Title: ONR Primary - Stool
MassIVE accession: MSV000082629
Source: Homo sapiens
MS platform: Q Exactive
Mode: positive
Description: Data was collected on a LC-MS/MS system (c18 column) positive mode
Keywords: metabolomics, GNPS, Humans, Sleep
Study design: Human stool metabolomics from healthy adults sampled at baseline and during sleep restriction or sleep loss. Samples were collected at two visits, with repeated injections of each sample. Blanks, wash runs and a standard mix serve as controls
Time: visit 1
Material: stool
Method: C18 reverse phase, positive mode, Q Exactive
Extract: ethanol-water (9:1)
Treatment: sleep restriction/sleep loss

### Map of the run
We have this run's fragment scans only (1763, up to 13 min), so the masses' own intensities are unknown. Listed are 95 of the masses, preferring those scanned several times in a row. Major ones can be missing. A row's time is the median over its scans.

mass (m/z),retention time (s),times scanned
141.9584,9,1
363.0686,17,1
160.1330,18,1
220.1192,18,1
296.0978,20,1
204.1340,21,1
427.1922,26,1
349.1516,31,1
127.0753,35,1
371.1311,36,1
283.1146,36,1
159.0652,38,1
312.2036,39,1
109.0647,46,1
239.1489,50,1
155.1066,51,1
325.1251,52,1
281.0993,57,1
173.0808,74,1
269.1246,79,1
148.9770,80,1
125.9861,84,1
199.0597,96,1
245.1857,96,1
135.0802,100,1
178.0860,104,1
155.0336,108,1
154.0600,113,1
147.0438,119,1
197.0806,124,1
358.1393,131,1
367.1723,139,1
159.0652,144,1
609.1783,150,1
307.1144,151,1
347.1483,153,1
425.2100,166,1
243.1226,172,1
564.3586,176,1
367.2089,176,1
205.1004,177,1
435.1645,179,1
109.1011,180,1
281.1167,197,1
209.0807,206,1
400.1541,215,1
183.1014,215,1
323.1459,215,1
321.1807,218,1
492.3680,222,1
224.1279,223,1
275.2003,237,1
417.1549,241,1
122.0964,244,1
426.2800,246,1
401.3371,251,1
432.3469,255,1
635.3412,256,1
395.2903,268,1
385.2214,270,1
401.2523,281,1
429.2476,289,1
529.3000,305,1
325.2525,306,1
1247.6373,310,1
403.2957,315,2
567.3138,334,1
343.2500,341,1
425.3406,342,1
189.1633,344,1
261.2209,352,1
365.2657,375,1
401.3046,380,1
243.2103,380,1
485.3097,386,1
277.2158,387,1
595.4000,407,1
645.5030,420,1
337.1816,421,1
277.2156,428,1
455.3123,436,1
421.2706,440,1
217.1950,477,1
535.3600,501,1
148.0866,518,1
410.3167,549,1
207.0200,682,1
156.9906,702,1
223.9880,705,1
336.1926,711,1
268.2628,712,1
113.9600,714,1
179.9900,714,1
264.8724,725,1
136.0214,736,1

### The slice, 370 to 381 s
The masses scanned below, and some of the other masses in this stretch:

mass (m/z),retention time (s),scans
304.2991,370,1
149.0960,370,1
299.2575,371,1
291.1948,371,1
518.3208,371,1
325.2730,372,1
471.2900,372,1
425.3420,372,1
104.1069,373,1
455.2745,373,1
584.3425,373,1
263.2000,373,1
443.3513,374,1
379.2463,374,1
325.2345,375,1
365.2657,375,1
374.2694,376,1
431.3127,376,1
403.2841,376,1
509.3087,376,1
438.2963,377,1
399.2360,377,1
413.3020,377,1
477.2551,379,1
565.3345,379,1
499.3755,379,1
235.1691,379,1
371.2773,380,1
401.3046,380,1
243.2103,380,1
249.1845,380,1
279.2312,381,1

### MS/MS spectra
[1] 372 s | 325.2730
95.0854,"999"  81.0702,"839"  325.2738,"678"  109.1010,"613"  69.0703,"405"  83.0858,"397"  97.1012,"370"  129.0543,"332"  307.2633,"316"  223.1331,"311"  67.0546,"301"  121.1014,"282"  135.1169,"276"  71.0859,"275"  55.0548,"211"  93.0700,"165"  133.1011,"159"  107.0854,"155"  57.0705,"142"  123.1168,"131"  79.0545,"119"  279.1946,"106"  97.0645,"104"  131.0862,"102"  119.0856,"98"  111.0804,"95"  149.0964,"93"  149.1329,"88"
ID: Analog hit: FA 16:1 | [M+H-H2O]+ | delta +88.0524 | +C4H8O2. Ion formula C20H37O3+. The scaffold is a hypothesis.
Assigned peaks: 55.0548 = C4H7+ | 57.0705 = C4H9+ | 67.0546 = C5H7+ | 69.0703 = C5H9+ | 71.0859 = C5H11+ | 79.0545 = C6H7+ | 81.0702 = C6H9+ | 83.0858 = C6H11+ | 93.0700 = C7H9+ | 95.0854 = C7H11+ | 97.0645 = C6H9O+ | 97.1012 = C7H13+ | 107.0854 = C8H11+ | 109.1010 = C8H13+ | 111.0804 = C7H11O+ | 119.0856 = C9H11+ | 121.1014 = C9H13+ | 123.1168 = C9H15+ | 133.1011 = C10H13+ | 135.1169 = C10H15+ | 149.1329 = C11H17+ | 307.2633 = C20H35O2+ loss of H2O | 325.2738 = C20H37O3+ precursor

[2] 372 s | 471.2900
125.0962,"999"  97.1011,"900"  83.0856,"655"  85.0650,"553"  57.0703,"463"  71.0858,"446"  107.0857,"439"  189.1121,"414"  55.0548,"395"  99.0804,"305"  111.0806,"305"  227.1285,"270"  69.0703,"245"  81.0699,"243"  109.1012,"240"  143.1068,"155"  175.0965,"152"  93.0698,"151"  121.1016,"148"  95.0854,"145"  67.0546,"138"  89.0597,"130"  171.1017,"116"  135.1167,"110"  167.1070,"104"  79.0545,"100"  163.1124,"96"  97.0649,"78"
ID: Low-mass fragments fit 171.1017 C9H15O3+, 167.1070 C10H15O2+, 163.1124 C11H15O+, 143.1068 C8H15O2+, 135.1167 C10H15+, 125.0962 C8H13O+, 121.1016 C9H13+, 111.0806 C7H11O+, 109.1012 C8H13+, 107.0857 C8H11+, 99.0804 C6H11O+, 97.1011 C7H13+, 97.0649 C6H9O+, 95.0854 C7H11+, 93.0698 C7H9+, 89.0597 C4H9O2+, 85.0650 C5H9O+, 83.0856 C6H11+, 81.0699 C6H9+, 79.0545 C6H7+, 71.0858 C5H11+, 69.0703 C5H9+, 67.0546 C5H7+, 57.0703 C4H9+, 55.0548 C4H7+. Formula: undetermined. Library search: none.

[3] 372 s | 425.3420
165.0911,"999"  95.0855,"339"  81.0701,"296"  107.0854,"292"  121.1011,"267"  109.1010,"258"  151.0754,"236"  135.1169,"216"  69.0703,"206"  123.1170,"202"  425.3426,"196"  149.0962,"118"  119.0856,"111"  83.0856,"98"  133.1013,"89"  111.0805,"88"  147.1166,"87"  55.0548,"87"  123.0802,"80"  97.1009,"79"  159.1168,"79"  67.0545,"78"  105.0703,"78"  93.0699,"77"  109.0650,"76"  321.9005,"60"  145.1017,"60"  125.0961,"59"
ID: Likely formula C29H44O2 ([M+H]+, ion C29H45O2+). (p = 0.82). Likely class: Prenol lipids.
Candidates, with the chance of each: alpha-Tocotrienol, CC(C)=CCCC(C)=CCCC(C)=CCCC1(C)CCc2c(C)c(O)c(C)c(C)c2O1 as [M+H]+ 0.50 | C=C(CCC=C(C)CCC=C(C)CCC=C(C)C)CCc1c(C)c(O)c(C)c(C)c1O as [M+H]+ 0.07 | CC(C)=CCCC(C)=CCCC(C)=CCCC(C)(O)CCc1c(C)c(O)c(C)c(C)c1O as [M+H-H2O]+ 0.05 | C=CC(=C(C)CCC=C(C)CCCC(C)C)C1(C)CCc2c(C)c(O)c(C)c(C)c2O1 as [M+H]+ 0.04 | CC(C)=CCCC(C)=CCCC(C)=CCCC(C)(O)CCc1c(C)c(C)c(O)c(O)c1C as [M+H-H2O]+ 0.04 | other 0.30
Assigned peaks: 55.0548 = C4H7+ | 67.0545 = C5H7+ | 69.0703 = C5H9+ | 81.0701 = C6H9+ | 83.0856 = C6H11+ | 93.0699 = C7H9+ | 95.0855 = C7H11+ | 97.1009 = C7H13+ | 105.0703 = C8H9+ | 107.0854 = C8H11+ | 109.0650 = C7H9O+ | 109.1010 = C8H13+ | 111.0805 = C7H11O+ | 119.0856 = C9H11+ | 121.1011 = C9H13+ | 123.0802 = C8H11O+ | 123.1170 = C9H15+ | 125.0961 = C8H13O+ | 133.1013 = C10H13+ | 135.1169 = C10H15+ | 145.1017 = C11H13+ | 147.1166 = C11H15+ | 149.0962 = C10H13O+ | 151.0754 = C9H11O2+ | 159.1168 = C12H15+ | 165.0911 = C10H13O2+ | 425.3426 = C29H45O2+ precursor

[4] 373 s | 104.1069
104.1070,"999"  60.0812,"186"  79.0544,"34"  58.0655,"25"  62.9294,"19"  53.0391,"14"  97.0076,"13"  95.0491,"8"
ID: C5H14NO, seen as [M]+; assigned to Choline, C[N+](C)(C)CCO. (p = 0.92). Likely class: Organonitrogen compounds.
Candidates for C5H14NO [M]+, with the chance of each: Choline, C[N+](C)(C)CCO 0.92 | other 0.08
Assigned peaks: 53.0391 = C4H5+ | 58.0655 = C3H8N+ dimethyliminium | 60.0812 = C3H10N+ protonated trimethylamine | 104.1070 = C5H14NO+ precursor

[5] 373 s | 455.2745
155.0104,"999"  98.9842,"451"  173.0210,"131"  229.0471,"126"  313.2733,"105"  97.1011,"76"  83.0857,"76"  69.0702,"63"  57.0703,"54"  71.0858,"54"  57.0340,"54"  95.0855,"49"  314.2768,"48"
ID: A weak lead: LPG O-15:1, C21H43O8P, [M+H]+. (p = 0.50).
Assigned peaks: 57.0340 = C3H5O+ | 57.0703 = C4H9+ | 69.0702 = C5H9+ | 71.0858 = C5H11+ | 83.0857 = C6H11+ | 95.0855 = C7H11+ | 97.1011 = C7H13+ | 98.9842 = H4O4P+ | 155.0104 = C3H8O5P+ | 173.0210 = C3H10O6P+ | 229.0471 = C6H14O7P+ | 313.2733 = C19H37O3+

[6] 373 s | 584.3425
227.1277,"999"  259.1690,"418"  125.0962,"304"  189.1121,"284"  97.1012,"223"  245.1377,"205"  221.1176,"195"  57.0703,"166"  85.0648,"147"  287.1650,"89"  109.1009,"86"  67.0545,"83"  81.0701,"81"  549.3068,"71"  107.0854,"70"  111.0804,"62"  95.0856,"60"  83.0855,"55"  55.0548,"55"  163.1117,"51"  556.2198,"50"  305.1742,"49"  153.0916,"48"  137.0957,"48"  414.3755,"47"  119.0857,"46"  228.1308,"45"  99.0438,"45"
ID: Likely formula C30H46O10 ([M+NH4]+, ion C30H50NO10+). (p = 0.78).
Assigned peaks: 55.0548 = C4H7+ | 57.0703 = C4H9+ | 67.0545 = C5H7+ | 81.0701 = C6H9+ | 83.0855 = C6H11+ | 85.0648 = C5H9O+ | 95.0856 = C7H11+ | 97.1012 = C7H13+ | 99.0438 = C5H7O2+ | 107.0854 = C8H11+ | 109.1009 = C8H13+ | 111.0804 = C7H11O+ | 119.0857 = C9H11+ | 125.0962 = C8H13O+ | 137.0957 = C9H13O+ | 153.0916 = C9H13O2+ | 163.1117 = C11H15O+ | 189.1121 = C9H17O4+ | 221.1176 = C13H17O3+ | 227.1277 = C12H19O4+ | 245.1377 = C12H21O5+ | 259.1690 = C17H23O2+ | 287.1650 = C18H23O3+ | 305.1742 = C18H25O4+ | 549.3068 = C30H45O9+ loss of H2O + NH3

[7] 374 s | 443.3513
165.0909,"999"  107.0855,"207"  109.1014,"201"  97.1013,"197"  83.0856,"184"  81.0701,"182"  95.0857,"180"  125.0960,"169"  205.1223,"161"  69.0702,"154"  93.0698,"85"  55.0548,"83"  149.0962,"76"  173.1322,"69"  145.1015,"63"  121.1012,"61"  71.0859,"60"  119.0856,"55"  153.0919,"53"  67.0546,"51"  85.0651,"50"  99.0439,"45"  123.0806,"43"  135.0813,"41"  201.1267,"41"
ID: The ion is C29H47O3+. (p = 0.99).
Assigned peaks: 55.0548 = C4H7+ | 67.0546 = C5H7+ | 69.0702 = C5H9+ | 71.0859 = C5H11+ | 81.0701 = C6H9+ | 83.0856 = C6H11+ | 85.0651 = C5H9O+ | 93.0698 = C7H9+ | 95.0857 = C7H11+ | 97.1013 = C7H13+ | 99.0439 = C5H7O2+ | 107.0855 = C8H11+ | 109.1014 = C8H13+ | 119.0856 = C9H11+ | 121.1012 = C9H13+ | 123.0806 = C8H11O+ | 125.0960 = C8H13O+ | 135.0813 = C9H11O+ | 145.1015 = C11H13+ | 149.0962 = C10H13O+ | 153.0919 = C9H13O2+ | 165.0909 = C10H13O2+ | 173.1322 = C13H17+ | 201.1267 = C14H17O+ | 205.1223 = C13H17O2+

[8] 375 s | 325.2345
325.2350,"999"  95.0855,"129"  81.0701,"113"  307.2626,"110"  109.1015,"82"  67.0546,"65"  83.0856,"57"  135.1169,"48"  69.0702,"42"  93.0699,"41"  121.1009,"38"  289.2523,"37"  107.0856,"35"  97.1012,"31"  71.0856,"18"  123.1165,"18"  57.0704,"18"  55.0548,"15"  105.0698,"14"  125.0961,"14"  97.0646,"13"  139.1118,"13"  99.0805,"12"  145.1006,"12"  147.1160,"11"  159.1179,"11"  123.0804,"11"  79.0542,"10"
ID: Low-mass fragments fit 125.0961 C8H13O+, 123.1165 C9H15+, 123.0804 C8H11O+, 121.1009 C9H13+, 109.1015 C8H13+, 107.0856 C8H11+, 105.0698 C8H9+, 99.0805 C6H11O+, 97.1012 C7H13+, 97.0646 C6H9O+, 95.0855 C7H11+, 93.0699 C7H9+, 83.0856 C6H11+, 81.0701 C6H9+, 79.0542 C6H7+, 71.0856 C5H11+, 69.0702 C5H9+, 67.0546 C5H7+, 57.0704 C4H9+, 55.0548 C4H7+. Formula: undetermined. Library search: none.

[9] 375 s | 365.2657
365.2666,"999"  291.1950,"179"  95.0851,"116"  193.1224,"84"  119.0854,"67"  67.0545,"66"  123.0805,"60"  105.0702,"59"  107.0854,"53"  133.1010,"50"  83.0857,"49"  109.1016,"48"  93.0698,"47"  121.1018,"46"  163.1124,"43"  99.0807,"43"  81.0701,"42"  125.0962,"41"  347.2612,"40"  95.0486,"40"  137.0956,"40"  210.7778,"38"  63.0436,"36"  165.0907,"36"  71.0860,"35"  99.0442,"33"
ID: Low-mass fragments fit 163.1124 C11H15O+, 133.1010 C10H13+, 125.0962 C8H13O+, 123.0805 C8H11O+, 121.1018 C9H13+, 119.0854 C9H11+, 109.1016 C8H13+, 107.0854 C8H11+, 105.0702 C8H9+, 99.0807 C6H11O+, 99.0442 C5H7O2+, 95.0851 C7H11+, 93.0698 C7H9+, 83.0857 C6H11+, 81.0701 C6H9+, 71.0860 C5H11+, 67.0545 C5H7+, 63.0436 C2H7O2+. Formula: undetermined. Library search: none.

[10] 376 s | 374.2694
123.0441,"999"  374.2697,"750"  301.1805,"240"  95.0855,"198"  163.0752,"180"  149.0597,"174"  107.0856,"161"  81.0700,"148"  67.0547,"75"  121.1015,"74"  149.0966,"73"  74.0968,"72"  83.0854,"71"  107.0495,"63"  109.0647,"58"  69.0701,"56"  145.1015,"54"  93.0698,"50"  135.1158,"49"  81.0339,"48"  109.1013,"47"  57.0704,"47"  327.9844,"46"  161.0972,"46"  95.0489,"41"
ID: The ion is C23H36NO3+. (p = 1.00).
Assigned peaks: 57.0704 = C4H9+ | 67.0547 = C5H7+ | 69.0701 = C5H9+ | 74.0968 = C4H12N+ | 81.0339 = C5H5O+ | 81.0700 = C6H9+ | 83.0854 = C6H11+ | 93.0698 = C7H9+ | 95.0489 = C6H7O+ | 95.0855 = C7H11+ | 107.0495 = C7H7O+ | 107.0856 = C8H11+ | 109.0647 = C7H9O+ | 109.1013 = C8H13+ | 121.1015 = C9H13+ | 123.0441 = C7H7O2+ | 145.1015 = C11H13+ | 149.0597 = C9H9O2+ | 149.0966 = C10H13O+ | 163.0752 = C10H11O2+ | 301.1805 = C19H25O3+ loss of C4H11N | 374.2697 = C23H36NO3+ precursor

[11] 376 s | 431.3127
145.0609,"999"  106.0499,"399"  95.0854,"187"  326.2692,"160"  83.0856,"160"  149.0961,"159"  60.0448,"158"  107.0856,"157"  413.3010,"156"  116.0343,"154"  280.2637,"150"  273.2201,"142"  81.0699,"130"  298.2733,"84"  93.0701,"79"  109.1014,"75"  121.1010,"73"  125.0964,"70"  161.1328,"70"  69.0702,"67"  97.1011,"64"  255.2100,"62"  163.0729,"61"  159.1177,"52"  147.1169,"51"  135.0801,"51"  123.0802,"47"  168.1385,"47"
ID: Likely formula C22H42N2O6 ([M+H]+, ion C22H43N2O6+). (p = 0.93).
Assigned peaks: 60.0448 = C2H6NO+ | 69.0702 = C5H9+ | 81.0699 = C6H9+ | 83.0856 = C6H11+ | 93.0701 = C7H9+ | 95.0854 = C7H11+ | 97.1011 = C7H13+ | 106.0499 = C3H8NO3+ | 107.0856 = C8H11+ | 109.1014 = C8H13+ | 116.0343 = C4H6NO3+ | 121.1010 = C9H13+ | 123.0802 = C8H11O+ | 125.0964 = C8H13O+ | 135.0801 = C9H11O+ | 145.0609 = C5H9N2O3+ | 147.1169 = C11H15+ | 149.0961 = C10H13O+ | 159.1177 = C12H15+ | 161.1328 = C12H17+ | 168.1385 = C10H18NO+ | 255.2100 = C19H27+ | 280.2637 = C18H34NO+ | 298.2733 = C18H36NO2+ | 326.2692 = C19H36NO3+ | 413.3010 = C22H41N2O5+ loss of H2O

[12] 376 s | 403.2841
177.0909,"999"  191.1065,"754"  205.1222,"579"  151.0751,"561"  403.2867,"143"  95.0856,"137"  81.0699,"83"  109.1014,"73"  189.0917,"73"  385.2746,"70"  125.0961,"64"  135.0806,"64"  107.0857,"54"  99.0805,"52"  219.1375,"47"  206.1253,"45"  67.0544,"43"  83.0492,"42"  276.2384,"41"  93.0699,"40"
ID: The ion is C25H39O4+. (p = 1.00).
Assigned peaks: 67.0544 = C5H7+ | 81.0699 = C6H9+ | 83.0492 = C5H7O+ | 93.0699 = C7H9+ | 95.0856 = C7H11+ | 99.0805 = C6H11O+ | 107.0857 = C8H11+ | 109.1014 = C8H13+ | 125.0961 = C8H13O+ | 135.0806 = C9H11O+ | 151.0751 = C9H11O2+ | 177.0909 = C11H13O2+ | 189.0917 = C12H13O2+ | 191.1065 = C12H15O2+ | 205.1222 = C13H17O2+ | 219.1375 = C14H19O2+ | 385.2746 = C25H37O3+ loss of H2O | 403.2867 = C25H39O4+ precursor

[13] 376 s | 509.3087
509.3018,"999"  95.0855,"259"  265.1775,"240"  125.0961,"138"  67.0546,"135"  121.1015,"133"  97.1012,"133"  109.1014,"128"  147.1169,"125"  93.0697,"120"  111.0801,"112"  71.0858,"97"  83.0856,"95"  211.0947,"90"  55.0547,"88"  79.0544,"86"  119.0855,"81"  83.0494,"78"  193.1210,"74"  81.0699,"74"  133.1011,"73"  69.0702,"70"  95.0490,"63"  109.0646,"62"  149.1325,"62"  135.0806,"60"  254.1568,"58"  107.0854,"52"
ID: Low-mass fragments fit 149.1325 C11H17+, 147.1169 C11H15+, 135.0806 C9H11O+, 133.1011 C10H13+, 125.0961 C8H13O+, 121.1015 C9H13+, 119.0855 C9H11+, 109.1014 C8H13+, 109.0646 C7H9O+, 107.0854 C8H11+, 97.1012 C7H13+, 95.0855 C7H11+, 95.0490 C6H7O+, 93.0697 C7H9+, 83.0856 C6H11+, 83.0494 C5H7O+, 81.0699 C6H9+, 79.0544 C6H7+, 71.0858 C5H11+, 69.0702 C5H9+, 67.0546 C5H7+, 55.0547 C4H7+. Formula: undetermined. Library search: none.

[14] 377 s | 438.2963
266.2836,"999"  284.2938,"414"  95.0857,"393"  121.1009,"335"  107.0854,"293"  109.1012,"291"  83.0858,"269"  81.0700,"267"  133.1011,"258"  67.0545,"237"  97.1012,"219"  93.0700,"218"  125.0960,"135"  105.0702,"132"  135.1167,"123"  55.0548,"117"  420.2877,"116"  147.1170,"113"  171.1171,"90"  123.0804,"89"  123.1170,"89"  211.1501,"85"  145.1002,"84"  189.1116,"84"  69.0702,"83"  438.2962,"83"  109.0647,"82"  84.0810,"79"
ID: A weak lead: LPE O-16:1, C21H44NO6P, [M+H]+. A better scan would help confirm this. (p = 0.64).
Assigned peaks: 55.0548 = C4H7+ | 67.0545 = C5H7+ | 69.0702 = C5H9+ | 81.0700 = C6H9+ | 83.0858 = C6H11+ | 84.0810 = C5H10N+ | 93.0700 = C7H9+ | 95.0857 = C7H11+ | 97.1012 = C7H13+ | 105.0702 = C8H9+ | 107.0854 = C8H11+ | 109.0647 = C7H9O+ | 109.1012 = C8H13+ | 121.1009 = C9H13+ | 123.0804 = C8H11O+ | 123.1170 = C9H15+ | 125.0960 = C8H13O+ | 133.1011 = C10H13+ | 135.1167 = C10H15+ | 145.1002 = C11H13+ | 147.1170 = C11H15+ | 171.1171 = C13H15+ | 266.2836 = C18H36N+ | 284.2938 = C18H38NO+ | 420.2877 = C21H43NO5P+ loss of H2O | 438.2962 = C21H45NO6P+ precursor

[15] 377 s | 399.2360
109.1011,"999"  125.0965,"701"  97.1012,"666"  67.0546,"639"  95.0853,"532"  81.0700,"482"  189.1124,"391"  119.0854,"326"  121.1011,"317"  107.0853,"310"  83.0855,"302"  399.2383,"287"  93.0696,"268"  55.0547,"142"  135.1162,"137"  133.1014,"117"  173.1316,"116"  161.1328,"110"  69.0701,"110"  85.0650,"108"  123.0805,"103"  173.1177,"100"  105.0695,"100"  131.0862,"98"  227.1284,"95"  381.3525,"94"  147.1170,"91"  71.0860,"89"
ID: Best formula C21H34O7 as [M+H]+; not identified further.
Assigned peaks: 55.0547 = C4H7+ | 67.0546 = C5H7+ | 69.0701 = C5H9+ | 71.0860 = C5H11+ | 81.0700 = C6H9+ | 83.0855 = C6H11+ | 85.0650 = C5H9O+ | 93.0696 = C7H9+ | 95.0853 = C7H11+ | 97.1012 = C7H13+ | 105.0695 = C8H9+ | 107.0853 = C8H11+ | 109.1011 = C8H13+ | 119.0854 = C9H11+ | 121.1011 = C9H13+ | 123.0805 = C8H11O+ | 125.0965 = C8H13O+ | 131.0862 = C10H11+ | 133.1014 = C10H13+ | 135.1162 = C10H15+ | 147.1170 = C11H15+ | 161.1328 = C12H17+ | 173.1177 = C9H17O3+ | 173.1316 = C13H17+ | 189.1124 = C9H17O4+ | 227.1284 = C12H19O4+ | 399.2383 = C21H35O7+ precursor

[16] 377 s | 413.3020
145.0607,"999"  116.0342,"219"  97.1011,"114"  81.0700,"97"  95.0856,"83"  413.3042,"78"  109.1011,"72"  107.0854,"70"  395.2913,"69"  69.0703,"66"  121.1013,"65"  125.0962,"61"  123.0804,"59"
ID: Elutes with scan 11, and together they fit one molecule, C22H42N2O6, as [M+H]+ there and [M+H-H2O]+ here. The ion is then C22H41N2O5+.
Assigned peaks: 69.0703 = C5H9+ | 81.0700 = C6H9+ | 95.0856 = C7H11+ | 97.1011 = C7H13+ | 107.0854 = C8H11+ | 109.1011 = C8H13+ | 116.0342 = C4H6NO3+ | 121.1013 = C9H13+ | 123.0804 = C8H11O+ | 125.0962 = C8H13O+ | 145.0607 = C5H9N2O3+ | 395.2913 = C22H39N2O4+ loss of H2O | 413.3042 = C22H41N2O5+ precursor

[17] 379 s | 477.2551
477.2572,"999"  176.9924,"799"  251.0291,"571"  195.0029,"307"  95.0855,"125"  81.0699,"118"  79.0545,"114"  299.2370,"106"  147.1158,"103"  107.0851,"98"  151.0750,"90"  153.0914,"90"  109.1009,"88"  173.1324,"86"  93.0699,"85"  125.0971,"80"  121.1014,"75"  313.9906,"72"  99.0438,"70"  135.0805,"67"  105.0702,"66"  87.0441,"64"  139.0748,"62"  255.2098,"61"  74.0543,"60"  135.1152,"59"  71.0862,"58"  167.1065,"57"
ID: Low-mass fragments fit 173.1324 C13H17+, 153.0914 C9H13O2+, 135.0805 C9H11O+, 121.1014 C9H13+, 109.1009 C8H13+, 107.0851 C8H11+, 105.0702 C8H9+, 99.0438 C5H7O2+, 95.0855 C7H11+, 93.0699 C7H9+, 87.0441 C4H7O2+, 81.0699 C6H9+, 79.0545 C6H7+, 71.0862 C5H11+. Formula: undetermined. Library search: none.

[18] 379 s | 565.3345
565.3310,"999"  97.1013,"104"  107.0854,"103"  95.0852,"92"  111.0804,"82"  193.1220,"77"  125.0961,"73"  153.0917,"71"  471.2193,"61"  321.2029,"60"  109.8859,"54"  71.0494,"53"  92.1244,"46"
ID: Ion formula probably C34H46NO6+. What was isolated is the M+1 isotope of that ion. (p = 0.51)

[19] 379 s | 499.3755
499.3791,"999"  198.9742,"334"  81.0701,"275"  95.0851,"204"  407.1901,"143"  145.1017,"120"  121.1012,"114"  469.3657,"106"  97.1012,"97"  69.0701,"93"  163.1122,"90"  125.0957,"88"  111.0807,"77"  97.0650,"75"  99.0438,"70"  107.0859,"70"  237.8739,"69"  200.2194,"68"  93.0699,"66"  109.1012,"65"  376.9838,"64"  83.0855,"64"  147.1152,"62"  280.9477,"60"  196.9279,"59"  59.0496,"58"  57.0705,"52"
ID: Mass differences fit CH2O to 469.3657. Low-mass fragments fit 163.1122 C11H15O+, 145.1017 C11H13+, 121.1012 C9H13+, 111.0807 C7H11O+, 109.1012 C8H13+, 107.0859 C8H11+, 99.0438 C5H7O2+, 97.1012 C7H13+, 97.0650 C6H9O+, 95.0851 C7H11+, 93.0699 C7H9+, 83.0855 C6H11+, 81.0701 C6H9+, 69.0701 C5H9+, 59.0496 C3H7O+, 57.0705 C4H9+. Formula: undetermined. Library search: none.

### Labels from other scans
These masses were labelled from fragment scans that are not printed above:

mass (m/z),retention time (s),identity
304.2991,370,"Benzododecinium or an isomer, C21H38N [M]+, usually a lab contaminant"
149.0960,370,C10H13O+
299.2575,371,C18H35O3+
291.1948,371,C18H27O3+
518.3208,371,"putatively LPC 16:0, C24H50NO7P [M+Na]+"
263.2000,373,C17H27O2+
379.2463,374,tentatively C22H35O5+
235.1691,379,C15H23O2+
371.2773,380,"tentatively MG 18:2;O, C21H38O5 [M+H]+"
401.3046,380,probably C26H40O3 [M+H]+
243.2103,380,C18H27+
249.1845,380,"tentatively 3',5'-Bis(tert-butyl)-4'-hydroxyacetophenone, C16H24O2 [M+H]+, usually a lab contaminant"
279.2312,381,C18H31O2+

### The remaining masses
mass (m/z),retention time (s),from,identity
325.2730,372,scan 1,C20H37O3+
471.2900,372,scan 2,unassigned
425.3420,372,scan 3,probably C29H44O2 [M+H]+
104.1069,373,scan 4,"Choline, C5H14NO [M]+"
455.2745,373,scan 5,"tentatively LPG O-15:1, C21H43O8P [M+H]+"
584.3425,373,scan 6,probably C30H46O10 [M+NH4]+
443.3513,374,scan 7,C29H47O3+
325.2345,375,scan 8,unassigned
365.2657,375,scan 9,unassigned
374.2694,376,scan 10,C23H36NO3+
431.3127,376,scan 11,probably C22H42N2O6 [M+H]+
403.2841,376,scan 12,C25H39O4+
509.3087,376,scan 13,unassigned
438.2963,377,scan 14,"tentatively LPE O-16:1, C21H44NO6P [M+H]+"
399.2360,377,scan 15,probably C21H34O7 [M+H]+
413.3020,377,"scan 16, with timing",probably [M+H-H2O]+ of the molecule that gives 431.3127 (C22H42N2O6)
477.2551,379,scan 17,unassigned
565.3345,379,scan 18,perhaps an isotope peak of C34H46NO6+
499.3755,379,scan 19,unassigned

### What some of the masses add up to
- At 376 s, 2 masses probably come from one molecule, C22H42N2O6: 431.3127 [M+H]+ and 413.3020 [M+H-H2O]+.